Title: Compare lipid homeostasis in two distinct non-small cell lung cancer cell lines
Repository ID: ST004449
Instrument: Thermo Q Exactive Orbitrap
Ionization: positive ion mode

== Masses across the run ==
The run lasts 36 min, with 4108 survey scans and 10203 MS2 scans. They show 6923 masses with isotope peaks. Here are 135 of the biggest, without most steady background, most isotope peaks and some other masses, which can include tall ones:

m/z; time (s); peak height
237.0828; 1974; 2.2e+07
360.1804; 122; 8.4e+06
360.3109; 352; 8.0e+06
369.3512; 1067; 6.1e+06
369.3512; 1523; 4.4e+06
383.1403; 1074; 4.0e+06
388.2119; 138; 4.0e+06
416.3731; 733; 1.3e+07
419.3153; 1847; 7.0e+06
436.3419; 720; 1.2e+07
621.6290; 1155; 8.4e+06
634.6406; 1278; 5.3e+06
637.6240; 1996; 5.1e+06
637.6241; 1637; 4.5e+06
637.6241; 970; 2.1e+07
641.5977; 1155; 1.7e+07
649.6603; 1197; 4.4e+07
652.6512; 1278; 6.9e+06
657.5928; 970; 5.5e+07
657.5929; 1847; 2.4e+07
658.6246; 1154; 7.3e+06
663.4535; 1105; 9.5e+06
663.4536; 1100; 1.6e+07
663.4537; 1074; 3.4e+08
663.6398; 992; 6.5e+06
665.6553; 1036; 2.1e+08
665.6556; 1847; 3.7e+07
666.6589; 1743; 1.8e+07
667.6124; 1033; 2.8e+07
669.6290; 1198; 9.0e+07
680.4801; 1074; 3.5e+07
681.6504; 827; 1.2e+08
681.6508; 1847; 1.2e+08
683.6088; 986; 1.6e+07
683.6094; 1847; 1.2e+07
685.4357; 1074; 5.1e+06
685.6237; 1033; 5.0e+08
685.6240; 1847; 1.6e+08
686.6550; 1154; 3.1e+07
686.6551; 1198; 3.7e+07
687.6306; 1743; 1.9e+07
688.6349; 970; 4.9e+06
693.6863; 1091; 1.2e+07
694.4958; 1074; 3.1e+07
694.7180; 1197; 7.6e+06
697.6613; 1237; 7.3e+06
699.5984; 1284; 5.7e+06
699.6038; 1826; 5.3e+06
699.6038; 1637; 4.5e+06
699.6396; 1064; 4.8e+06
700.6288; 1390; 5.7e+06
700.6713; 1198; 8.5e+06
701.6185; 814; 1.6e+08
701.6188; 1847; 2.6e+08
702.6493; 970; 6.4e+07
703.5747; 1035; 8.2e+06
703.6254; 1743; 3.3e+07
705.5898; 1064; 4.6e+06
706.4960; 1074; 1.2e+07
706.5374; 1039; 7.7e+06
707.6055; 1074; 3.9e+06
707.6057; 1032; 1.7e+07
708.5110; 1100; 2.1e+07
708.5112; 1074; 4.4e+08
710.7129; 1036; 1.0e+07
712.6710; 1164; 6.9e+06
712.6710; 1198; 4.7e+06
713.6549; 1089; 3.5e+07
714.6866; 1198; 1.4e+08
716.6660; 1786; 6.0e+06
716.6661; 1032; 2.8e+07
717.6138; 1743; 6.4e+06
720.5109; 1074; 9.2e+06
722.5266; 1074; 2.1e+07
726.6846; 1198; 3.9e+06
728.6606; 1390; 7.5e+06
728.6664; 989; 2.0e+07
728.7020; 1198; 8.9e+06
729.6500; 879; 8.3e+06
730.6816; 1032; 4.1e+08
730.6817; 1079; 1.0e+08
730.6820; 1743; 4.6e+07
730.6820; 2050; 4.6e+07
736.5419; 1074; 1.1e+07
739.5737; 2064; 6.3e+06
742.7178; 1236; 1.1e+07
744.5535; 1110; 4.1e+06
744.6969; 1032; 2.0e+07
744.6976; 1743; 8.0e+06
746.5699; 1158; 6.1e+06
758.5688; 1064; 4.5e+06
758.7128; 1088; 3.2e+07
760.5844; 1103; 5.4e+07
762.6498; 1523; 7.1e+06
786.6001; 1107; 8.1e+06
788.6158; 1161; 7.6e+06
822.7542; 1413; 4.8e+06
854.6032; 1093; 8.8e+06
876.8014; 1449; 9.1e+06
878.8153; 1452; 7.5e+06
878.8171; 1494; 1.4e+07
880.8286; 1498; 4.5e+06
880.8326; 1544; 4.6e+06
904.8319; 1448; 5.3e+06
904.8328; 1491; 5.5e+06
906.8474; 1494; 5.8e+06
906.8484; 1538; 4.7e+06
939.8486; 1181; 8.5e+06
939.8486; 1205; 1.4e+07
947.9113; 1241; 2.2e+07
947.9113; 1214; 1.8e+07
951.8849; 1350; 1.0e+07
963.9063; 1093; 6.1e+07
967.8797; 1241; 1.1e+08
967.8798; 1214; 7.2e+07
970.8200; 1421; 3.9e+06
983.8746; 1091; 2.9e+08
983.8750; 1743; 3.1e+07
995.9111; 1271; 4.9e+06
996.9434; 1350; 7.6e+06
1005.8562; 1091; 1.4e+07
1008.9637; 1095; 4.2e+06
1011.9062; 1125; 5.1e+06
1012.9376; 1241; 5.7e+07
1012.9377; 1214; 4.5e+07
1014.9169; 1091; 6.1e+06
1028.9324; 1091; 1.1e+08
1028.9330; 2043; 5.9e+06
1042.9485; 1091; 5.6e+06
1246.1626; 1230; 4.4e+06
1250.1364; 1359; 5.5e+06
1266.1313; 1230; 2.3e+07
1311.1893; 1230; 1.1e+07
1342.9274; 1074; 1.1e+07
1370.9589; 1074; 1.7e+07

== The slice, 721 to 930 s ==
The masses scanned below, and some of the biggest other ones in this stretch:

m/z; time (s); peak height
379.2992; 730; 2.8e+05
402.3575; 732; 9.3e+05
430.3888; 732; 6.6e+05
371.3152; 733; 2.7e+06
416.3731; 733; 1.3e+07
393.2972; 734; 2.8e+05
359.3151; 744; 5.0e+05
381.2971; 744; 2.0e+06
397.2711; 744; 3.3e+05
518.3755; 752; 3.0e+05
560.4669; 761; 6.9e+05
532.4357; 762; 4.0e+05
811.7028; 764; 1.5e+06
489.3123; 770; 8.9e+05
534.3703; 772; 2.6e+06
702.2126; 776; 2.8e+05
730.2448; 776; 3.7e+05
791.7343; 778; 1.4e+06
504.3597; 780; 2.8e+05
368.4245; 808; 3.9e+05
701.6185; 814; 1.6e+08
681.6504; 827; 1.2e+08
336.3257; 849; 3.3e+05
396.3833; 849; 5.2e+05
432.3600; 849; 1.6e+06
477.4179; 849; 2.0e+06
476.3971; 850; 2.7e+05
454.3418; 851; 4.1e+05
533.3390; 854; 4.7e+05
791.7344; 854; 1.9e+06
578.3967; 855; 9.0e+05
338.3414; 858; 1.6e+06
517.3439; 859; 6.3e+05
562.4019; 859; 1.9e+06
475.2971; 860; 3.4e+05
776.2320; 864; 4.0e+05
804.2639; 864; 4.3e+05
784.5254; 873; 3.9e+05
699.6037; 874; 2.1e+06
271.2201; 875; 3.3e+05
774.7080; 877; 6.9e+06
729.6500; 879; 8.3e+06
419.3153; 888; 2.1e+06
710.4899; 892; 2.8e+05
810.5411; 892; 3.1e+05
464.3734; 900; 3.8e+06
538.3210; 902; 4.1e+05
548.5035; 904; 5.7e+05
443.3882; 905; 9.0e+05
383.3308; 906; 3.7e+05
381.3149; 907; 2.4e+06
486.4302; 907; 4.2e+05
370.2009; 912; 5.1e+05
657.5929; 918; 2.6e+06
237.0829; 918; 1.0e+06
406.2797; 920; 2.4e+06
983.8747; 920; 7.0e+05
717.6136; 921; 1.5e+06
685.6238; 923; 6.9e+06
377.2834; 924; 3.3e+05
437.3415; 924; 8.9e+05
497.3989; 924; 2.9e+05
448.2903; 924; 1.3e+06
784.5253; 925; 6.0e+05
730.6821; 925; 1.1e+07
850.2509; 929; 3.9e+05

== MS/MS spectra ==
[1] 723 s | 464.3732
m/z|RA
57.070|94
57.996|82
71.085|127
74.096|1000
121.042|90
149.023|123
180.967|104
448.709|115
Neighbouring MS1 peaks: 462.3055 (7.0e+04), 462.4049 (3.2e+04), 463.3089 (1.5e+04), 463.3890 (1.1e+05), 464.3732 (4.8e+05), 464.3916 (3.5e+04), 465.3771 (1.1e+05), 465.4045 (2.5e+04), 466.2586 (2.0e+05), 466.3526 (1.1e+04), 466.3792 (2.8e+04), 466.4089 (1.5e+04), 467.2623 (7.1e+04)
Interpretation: Ion formula probably C28H50NO4+.

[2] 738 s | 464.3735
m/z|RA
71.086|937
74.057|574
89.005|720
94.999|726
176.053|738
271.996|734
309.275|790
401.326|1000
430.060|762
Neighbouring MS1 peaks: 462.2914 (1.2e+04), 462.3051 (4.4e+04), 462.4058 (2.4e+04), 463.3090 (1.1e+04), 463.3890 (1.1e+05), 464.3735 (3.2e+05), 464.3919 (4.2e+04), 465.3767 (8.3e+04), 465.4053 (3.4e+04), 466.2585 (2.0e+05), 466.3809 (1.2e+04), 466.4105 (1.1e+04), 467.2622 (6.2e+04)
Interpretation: Ion formula probably C28H50NO4+. Some main peaks are unassigned, so the spectrum may be mixed.

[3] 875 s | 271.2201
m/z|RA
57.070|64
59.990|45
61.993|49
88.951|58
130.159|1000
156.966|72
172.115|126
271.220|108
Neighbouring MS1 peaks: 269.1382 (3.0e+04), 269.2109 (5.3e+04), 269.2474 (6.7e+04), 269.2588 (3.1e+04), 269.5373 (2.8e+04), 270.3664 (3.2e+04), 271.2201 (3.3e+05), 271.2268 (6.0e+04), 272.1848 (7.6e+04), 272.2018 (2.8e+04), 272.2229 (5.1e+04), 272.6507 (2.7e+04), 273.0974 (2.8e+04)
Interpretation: Likely formula C15H30N2S ([M+H]+, ion C15H31N2S+). Class: Thioureas.
Chance of each structure for C15H30N2S [M+H]+: 1,1-dibutyl-3-cyclohexylthiourea, CCCCN(CCCC)C(=S)NC1CCCCC1, p=19%; 3-cyclohexyl-1,1-bis(2-methylpropyl)thiourea, CC(C)CN(CC(C)C)C(=S)NC1CCCCC1, p=15%; something else, p=66%

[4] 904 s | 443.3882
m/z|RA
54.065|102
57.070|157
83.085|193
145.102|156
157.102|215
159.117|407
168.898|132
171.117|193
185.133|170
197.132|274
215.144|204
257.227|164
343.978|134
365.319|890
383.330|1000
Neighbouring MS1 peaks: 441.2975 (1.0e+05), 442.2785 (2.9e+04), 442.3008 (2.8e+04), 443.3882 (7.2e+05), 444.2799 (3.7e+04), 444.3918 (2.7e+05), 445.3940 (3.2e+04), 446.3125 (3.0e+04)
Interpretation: Composition C30H51O2+; not identified further.

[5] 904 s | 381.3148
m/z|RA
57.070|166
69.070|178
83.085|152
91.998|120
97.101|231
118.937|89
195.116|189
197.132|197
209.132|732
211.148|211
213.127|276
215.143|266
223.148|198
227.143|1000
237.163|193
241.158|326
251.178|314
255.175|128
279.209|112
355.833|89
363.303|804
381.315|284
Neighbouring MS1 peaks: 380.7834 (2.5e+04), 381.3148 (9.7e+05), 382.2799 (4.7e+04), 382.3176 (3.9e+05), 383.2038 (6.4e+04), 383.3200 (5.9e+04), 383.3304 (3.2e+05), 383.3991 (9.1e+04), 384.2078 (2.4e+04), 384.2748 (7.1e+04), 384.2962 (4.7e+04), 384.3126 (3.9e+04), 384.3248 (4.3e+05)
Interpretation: Composition C27H41O+; not identified further.

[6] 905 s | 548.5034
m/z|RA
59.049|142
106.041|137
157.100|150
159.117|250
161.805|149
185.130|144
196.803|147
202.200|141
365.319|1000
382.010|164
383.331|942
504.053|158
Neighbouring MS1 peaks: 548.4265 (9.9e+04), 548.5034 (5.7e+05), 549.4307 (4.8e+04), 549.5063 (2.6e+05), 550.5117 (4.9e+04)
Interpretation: Low-mass fragments fit 159.117 C12H15+, 157.100 C12H13+, 59.049 C3H7O+.

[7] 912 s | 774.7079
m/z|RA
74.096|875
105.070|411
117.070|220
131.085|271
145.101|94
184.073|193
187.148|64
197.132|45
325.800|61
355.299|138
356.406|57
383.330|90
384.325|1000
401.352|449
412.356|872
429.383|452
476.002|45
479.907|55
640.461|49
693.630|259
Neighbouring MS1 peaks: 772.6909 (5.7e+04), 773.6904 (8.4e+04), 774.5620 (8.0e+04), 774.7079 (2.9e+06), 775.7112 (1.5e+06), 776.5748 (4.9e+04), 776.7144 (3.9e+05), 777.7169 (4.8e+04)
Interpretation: Low-mass fragments fit 145.101 C11H13+, 131.085 C10H11+, 117.070 C9H9+, 105.070 C8H9+, 74.096 C4H12N+.

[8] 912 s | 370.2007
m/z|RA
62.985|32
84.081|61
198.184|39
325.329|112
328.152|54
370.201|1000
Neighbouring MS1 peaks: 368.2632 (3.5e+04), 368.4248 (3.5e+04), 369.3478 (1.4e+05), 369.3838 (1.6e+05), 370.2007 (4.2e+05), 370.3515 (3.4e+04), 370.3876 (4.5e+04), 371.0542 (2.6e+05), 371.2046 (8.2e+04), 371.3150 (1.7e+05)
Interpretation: Ion formula probably C22H28NO4+. A better scan would help confirm this.

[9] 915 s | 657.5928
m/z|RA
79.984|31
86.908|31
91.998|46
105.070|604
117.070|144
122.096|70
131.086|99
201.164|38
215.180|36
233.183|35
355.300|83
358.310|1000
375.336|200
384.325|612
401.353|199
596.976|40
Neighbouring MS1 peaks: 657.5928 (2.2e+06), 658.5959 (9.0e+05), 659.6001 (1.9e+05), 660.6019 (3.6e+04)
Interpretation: Ion formula probably C42H77N2O3+.

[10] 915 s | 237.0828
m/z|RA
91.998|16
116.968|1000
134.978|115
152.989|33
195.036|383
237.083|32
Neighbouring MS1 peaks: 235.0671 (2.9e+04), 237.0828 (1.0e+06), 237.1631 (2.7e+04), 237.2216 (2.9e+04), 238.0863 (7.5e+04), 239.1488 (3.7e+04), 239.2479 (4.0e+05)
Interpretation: Likely inorganic or metal-containing ion.

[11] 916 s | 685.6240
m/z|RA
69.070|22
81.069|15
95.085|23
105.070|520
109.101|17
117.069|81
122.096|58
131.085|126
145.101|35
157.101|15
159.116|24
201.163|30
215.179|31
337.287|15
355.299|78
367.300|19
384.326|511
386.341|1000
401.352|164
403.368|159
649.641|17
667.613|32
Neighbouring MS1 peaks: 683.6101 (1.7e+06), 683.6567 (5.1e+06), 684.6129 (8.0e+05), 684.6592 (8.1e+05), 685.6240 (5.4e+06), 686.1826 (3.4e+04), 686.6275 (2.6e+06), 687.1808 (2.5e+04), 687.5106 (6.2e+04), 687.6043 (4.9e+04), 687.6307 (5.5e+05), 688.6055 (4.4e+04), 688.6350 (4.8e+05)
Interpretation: Ion formula probably C44H81N2O3+.
Chance of each structure for C44H80N2O3 [M+H]+: CCCCCCCCCCCCCCCCCC(=O)NCc1cccc(CNC(=O)CCCCCCCCCCC(O)CCCCCC)c1, p=15%; CCCCCCCCCCCCCCCCCC(=O)NCc1ccc(CNC(=O)CCCCCCCCCCC(O)CCCCCC)cc1 (in silico), p=4%; something else, p=81%

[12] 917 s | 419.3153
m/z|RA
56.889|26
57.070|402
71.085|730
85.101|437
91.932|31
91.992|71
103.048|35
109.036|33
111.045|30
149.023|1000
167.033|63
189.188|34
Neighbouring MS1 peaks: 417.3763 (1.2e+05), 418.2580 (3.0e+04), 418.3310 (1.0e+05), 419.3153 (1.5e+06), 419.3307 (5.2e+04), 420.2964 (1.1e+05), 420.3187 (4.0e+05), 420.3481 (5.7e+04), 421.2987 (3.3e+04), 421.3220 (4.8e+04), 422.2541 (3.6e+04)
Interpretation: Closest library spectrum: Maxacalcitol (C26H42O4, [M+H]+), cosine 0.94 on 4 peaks; too weak to name it. Formula candidates: C26H43O4+ 0.85. Top candidate: [M+H]+ of C26H42O4. Low-mass fragments fit 85.101 C6H13+, 71.085 C5H11+, 57.070 C4H9+.

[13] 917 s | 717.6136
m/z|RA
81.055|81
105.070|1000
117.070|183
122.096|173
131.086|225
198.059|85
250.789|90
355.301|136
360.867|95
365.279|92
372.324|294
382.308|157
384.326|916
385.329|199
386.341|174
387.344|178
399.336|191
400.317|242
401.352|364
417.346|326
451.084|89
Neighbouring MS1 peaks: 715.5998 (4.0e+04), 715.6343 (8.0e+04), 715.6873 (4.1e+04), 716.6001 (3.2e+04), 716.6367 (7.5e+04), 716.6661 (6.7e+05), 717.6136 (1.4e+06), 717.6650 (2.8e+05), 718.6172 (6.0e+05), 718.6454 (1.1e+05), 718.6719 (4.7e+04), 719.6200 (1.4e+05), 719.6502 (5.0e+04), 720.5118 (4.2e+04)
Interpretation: Formula candidates: C44H81N2O5+ 0.17. Low-mass fragments fit 131.086 C10H11+, 122.096 C8H12N+, 117.070 C9H9+, 105.070 C8H9+.

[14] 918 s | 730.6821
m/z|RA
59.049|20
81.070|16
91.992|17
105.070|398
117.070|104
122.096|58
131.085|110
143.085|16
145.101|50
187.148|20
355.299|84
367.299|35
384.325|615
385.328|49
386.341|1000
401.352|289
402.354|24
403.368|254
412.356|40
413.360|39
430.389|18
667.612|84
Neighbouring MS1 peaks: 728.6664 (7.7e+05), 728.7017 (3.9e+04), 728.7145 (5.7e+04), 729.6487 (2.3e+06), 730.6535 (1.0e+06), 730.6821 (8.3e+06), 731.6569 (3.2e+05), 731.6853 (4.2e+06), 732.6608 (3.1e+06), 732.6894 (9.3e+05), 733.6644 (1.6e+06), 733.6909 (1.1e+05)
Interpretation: Formula candidates: C44H93NO4P+ 0.14; C46H88N3O3+ 0.10. Low-mass fragments fit 145.101 C11H13+, 131.085 C10H11+, 122.096 C8H12N+, 117.070 C9H9+, 105.070 C8H9+.

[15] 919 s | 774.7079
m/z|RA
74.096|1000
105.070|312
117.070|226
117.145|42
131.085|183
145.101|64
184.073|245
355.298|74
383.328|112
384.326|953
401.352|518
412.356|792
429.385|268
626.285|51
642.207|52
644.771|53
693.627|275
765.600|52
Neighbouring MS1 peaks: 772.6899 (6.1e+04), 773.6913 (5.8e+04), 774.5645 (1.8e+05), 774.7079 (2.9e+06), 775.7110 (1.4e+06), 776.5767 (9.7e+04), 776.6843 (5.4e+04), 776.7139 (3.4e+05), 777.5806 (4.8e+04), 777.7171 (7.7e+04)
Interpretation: Low-mass fragments fit 145.101 C11H13+, 131.085 C10H11+, 117.070 C9H9+, 105.070 C8H9+, 74.096 C4H12N+.

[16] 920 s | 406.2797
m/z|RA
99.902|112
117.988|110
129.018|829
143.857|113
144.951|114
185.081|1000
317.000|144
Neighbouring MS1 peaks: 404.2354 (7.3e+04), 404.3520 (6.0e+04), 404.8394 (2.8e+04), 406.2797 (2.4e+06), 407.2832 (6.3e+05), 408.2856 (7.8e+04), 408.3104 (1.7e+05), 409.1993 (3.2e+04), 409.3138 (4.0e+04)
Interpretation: Likely formula C20H36O7 ([M+NH4]+, ion C20H40NO7+). A better scan would help confirm this.
Chance of each structure for C20H36O7 [M+NH4]+: CCCCCCOC(=O)C(O)(CC(=O)OCCCC)CC(=O)OCCCC, p=25%; CCCCCCOC(=O)CC(O)(CC(=O)OCCCC)C(=O)OCCCC (in silico), p=13%; tributyl 2-ethoxypropane-1,2,3-tricarboxylate, CCCCOC(=O)CC(CC(=O)OCCCC)(OCC)C(=O)OCCCC, p=3%; something else, p=59%

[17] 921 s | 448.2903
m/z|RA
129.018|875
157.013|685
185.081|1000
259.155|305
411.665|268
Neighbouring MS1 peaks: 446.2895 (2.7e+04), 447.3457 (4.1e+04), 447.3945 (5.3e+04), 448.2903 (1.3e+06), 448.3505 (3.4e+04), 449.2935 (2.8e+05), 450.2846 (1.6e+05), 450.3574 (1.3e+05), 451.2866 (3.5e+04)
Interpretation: Ion formula probably C22H42NO8+.

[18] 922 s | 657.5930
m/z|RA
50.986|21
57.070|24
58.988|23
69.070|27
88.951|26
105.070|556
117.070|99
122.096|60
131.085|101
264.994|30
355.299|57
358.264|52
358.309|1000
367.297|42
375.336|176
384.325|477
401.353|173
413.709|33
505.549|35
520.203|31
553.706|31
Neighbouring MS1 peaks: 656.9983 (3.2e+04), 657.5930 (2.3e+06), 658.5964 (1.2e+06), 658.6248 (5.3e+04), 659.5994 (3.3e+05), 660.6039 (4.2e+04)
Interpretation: Ion formula probably C42H77N2O3+.

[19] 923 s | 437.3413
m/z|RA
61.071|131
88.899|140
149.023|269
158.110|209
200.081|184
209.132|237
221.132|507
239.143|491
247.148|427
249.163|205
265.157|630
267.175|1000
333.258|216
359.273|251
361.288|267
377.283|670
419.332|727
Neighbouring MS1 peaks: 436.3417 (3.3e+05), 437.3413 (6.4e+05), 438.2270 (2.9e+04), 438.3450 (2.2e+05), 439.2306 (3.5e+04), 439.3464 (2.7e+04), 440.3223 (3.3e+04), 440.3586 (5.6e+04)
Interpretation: Ion formula probably C30H45O2+.

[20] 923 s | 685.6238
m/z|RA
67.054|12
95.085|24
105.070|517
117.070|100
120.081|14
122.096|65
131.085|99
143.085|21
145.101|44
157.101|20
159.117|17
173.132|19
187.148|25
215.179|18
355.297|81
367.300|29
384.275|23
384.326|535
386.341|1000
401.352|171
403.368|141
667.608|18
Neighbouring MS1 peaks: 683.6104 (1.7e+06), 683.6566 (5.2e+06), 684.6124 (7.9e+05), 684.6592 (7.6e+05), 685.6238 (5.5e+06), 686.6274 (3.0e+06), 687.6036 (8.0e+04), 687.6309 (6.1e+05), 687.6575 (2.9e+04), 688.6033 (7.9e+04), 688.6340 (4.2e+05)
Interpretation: Ion formula probably C44H81N2O3+.
Chance of each structure for C44H80N2O3 [M+H]+: CCCCCCCCCCCCCCCCCC(=O)NCc1cccc(CNC(=O)CCCCCCCCCCC(O)CCCCCC)c1, p=15%; CCCCCCCCCCCCCCCCCC(=O)NCc1ccc(CNC(=O)CCCCCCCCCCC(O)CCCCCC)cc1 (in silico), p=4%; something else, p=81%

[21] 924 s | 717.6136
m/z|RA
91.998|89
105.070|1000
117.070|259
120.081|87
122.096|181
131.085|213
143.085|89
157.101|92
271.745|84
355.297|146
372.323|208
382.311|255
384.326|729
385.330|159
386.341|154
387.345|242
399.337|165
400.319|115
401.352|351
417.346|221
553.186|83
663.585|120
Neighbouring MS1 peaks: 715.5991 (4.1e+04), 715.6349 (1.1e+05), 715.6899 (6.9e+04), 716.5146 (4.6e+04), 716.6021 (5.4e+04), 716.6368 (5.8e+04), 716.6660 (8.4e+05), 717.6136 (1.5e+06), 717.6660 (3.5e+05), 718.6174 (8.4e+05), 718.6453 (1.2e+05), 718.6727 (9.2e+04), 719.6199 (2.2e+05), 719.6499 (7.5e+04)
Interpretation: Formula candidates: C44H81N2O5+ 0.15. Precursor loses 3 H2O to 663.585. Low-mass fragments fit 157.101 C12H13+, 131.085 C10H11+, 122.096 C8H12N+, 117.070 C9H9+, 105.070 C8H9+.

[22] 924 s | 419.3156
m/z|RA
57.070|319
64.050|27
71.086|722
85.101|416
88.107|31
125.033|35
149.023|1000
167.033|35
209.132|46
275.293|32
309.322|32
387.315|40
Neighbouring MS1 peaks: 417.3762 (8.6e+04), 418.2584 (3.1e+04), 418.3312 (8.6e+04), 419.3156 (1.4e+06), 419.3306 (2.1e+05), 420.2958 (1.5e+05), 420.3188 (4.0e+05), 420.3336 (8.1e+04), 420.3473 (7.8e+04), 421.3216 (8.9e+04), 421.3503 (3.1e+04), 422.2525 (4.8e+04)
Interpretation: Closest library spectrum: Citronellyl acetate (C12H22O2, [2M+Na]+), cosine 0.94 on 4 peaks; too weak to name it. Formula candidates: C26H43O4+ 0.83. Low-mass fragments fit 85.101 C6H13+, 71.086 C5H11+, 57.070 C4H9+.

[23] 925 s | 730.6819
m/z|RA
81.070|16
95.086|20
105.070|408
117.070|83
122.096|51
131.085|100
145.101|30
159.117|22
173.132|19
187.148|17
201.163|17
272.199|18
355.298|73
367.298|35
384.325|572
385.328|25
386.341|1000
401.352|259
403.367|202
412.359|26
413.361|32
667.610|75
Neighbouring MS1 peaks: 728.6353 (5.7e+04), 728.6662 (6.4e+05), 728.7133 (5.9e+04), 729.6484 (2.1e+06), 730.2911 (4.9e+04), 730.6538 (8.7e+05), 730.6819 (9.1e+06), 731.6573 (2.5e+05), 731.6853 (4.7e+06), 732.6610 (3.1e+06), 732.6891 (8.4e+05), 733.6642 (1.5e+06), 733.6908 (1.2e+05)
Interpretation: Formula candidates: C44H93NO4P+ 0.19. Low-mass fragments fit 131.085 C10H11+, 122.096 C8H12N+, 117.070 C9H9+, 105.070 C8H9+.

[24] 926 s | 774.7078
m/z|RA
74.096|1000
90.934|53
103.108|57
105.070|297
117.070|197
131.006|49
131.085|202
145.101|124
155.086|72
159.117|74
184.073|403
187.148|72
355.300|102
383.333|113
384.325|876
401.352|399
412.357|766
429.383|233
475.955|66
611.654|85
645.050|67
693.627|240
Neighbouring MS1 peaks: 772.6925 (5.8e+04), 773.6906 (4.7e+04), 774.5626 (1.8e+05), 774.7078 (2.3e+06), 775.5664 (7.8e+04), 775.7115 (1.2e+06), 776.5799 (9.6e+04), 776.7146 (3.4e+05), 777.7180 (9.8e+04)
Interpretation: Low-mass fragments fit 145.101 C11H13+, 131.085 C10H11+, 117.070 C9H9+, 105.070 C8H9+, 74.096 C4H12N+.

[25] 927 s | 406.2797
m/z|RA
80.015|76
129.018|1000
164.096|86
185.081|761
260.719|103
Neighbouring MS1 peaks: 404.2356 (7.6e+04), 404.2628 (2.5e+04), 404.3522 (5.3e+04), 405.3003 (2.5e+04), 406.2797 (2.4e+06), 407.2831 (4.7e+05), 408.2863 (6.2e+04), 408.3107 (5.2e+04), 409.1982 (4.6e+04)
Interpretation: Likely formula C20H36O7 ([M+NH4]+, ion C20H40NO7+). Class: Carboxylic acids and derivatives. A better scan would help confirm this.
Chance of each structure for C20H36O7 [M+NH4]+: CCCCCCOC(=O)C(O)(CC(=O)OCCCC)CC(=O)OCCCC, p=25%; CCCCCCOC(=O)CC(O)(CC(=O)OCCCC)C(=O)OCCCC (in silico), p=13%; tributyl 2-ethoxypropane-1,2,3-tricarboxylate, CCCCOC(=O)CC(CC(=O)OCCCC)(OCC)C(=O)OCCCC, p=3%; something else, p=59%

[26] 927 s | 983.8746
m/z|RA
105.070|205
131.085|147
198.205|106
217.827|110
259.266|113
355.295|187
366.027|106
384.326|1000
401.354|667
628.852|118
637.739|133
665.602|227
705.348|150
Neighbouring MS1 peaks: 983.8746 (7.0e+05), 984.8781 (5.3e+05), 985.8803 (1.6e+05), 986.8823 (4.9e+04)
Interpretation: Low-mass fragments fit 131.085 C10H11+, 105.070 C8H9+.

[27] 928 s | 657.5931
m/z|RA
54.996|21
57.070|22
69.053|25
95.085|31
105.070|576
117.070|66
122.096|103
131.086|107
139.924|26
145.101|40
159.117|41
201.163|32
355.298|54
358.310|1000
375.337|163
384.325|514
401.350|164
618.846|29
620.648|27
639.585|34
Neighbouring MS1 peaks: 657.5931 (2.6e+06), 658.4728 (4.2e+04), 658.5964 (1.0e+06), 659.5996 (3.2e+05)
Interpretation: Ion formula probably C42H77N2O3+.

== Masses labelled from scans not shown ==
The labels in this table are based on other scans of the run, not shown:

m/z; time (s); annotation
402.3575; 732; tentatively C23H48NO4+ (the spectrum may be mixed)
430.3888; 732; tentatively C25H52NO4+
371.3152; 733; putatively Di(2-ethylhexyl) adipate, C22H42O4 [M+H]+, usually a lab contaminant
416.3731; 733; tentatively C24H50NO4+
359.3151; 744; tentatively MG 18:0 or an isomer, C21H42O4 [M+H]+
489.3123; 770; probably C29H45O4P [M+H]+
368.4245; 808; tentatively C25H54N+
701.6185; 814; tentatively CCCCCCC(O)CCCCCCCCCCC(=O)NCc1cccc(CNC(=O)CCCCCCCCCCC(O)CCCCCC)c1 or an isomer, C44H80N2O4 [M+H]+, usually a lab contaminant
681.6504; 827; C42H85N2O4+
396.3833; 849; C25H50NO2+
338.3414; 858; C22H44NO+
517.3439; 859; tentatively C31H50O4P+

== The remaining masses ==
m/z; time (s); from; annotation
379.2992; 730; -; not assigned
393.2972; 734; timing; probably [M+Na]+ of the molecule that gives 371.3152 (putatively Di(2-ethylhexyl) adipate), usually a lab contaminant
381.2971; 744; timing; probably [M+Na]+ of the molecule that gives 359.3151 (tentatively MG 18:0 or an isomer)
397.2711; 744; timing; probably [M+K]+ of the molecule that gives 359.3151 (tentatively MG 18:0 or an isomer)
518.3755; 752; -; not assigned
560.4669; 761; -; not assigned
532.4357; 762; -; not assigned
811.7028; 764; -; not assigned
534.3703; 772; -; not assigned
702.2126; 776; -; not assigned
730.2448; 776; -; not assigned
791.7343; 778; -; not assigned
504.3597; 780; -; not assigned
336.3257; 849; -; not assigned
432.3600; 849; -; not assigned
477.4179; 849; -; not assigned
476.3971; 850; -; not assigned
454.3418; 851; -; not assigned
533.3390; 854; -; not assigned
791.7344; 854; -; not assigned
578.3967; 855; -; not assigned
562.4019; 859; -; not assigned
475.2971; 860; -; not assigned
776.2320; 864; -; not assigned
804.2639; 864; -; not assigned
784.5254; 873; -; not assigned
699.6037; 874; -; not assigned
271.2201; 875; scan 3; probably C15H30N2S [M+H]+
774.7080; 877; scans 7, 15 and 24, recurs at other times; not assigned (perhaps background, or a peak's tail)
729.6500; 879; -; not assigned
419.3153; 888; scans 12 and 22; not assigned
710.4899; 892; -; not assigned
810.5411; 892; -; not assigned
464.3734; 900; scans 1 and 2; tentatively C28H50NO4+
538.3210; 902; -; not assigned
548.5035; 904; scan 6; not assigned
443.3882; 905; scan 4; C30H51O2+
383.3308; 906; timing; probably an in-source fragment of the molecule that gives 443.3882 (C30H51O2+)
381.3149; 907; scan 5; C27H41O+
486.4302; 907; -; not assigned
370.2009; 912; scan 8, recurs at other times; tentatively C22H28NO4+ (perhaps background, or a peak's tail)
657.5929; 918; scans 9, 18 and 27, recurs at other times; tentatively C42H77N2O3+ (perhaps background, or a peak's tail)
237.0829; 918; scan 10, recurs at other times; probably an inorganic or metal-containing ion (perhaps background, or a peak's tail)
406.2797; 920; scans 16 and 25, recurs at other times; probably C20H36O7 [M+NH4]+ (perhaps background, or a peak's tail)
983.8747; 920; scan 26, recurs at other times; not assigned (perhaps background, or a peak's tail)
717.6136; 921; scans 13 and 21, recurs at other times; not assigned (perhaps background, or a peak's tail)
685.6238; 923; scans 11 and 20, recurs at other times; tentatively C44H81N2O3+ (perhaps background, or a peak's tail)
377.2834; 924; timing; probably an in-source fragment of the molecule that gives 437.3415 (tentatively C30H45O2+)
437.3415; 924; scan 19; tentatively C30H45O2+
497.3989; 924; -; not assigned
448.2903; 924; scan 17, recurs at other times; tentatively C22H42NO8+ (perhaps background, or a peak's tail)
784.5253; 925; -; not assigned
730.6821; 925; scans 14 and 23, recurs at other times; not assigned (perhaps background, or a peak's tail)
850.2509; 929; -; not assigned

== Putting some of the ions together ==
- At 733 s, 2 masses probably come from one molecule, putatively Di(2-ethylhexyl) adipate (C22H42O4), usually a lab contaminant: 371.3152 [M+H]+ and 393.2972 [M+Na]+.
- At 744 s, 3 masses probably come from one molecule, tentatively MG 18:0 or an isomer (C21H42O4): 359.3151 [M+H]+, 381.2971 [M+Na]+ and 397.2711 [M+K]+.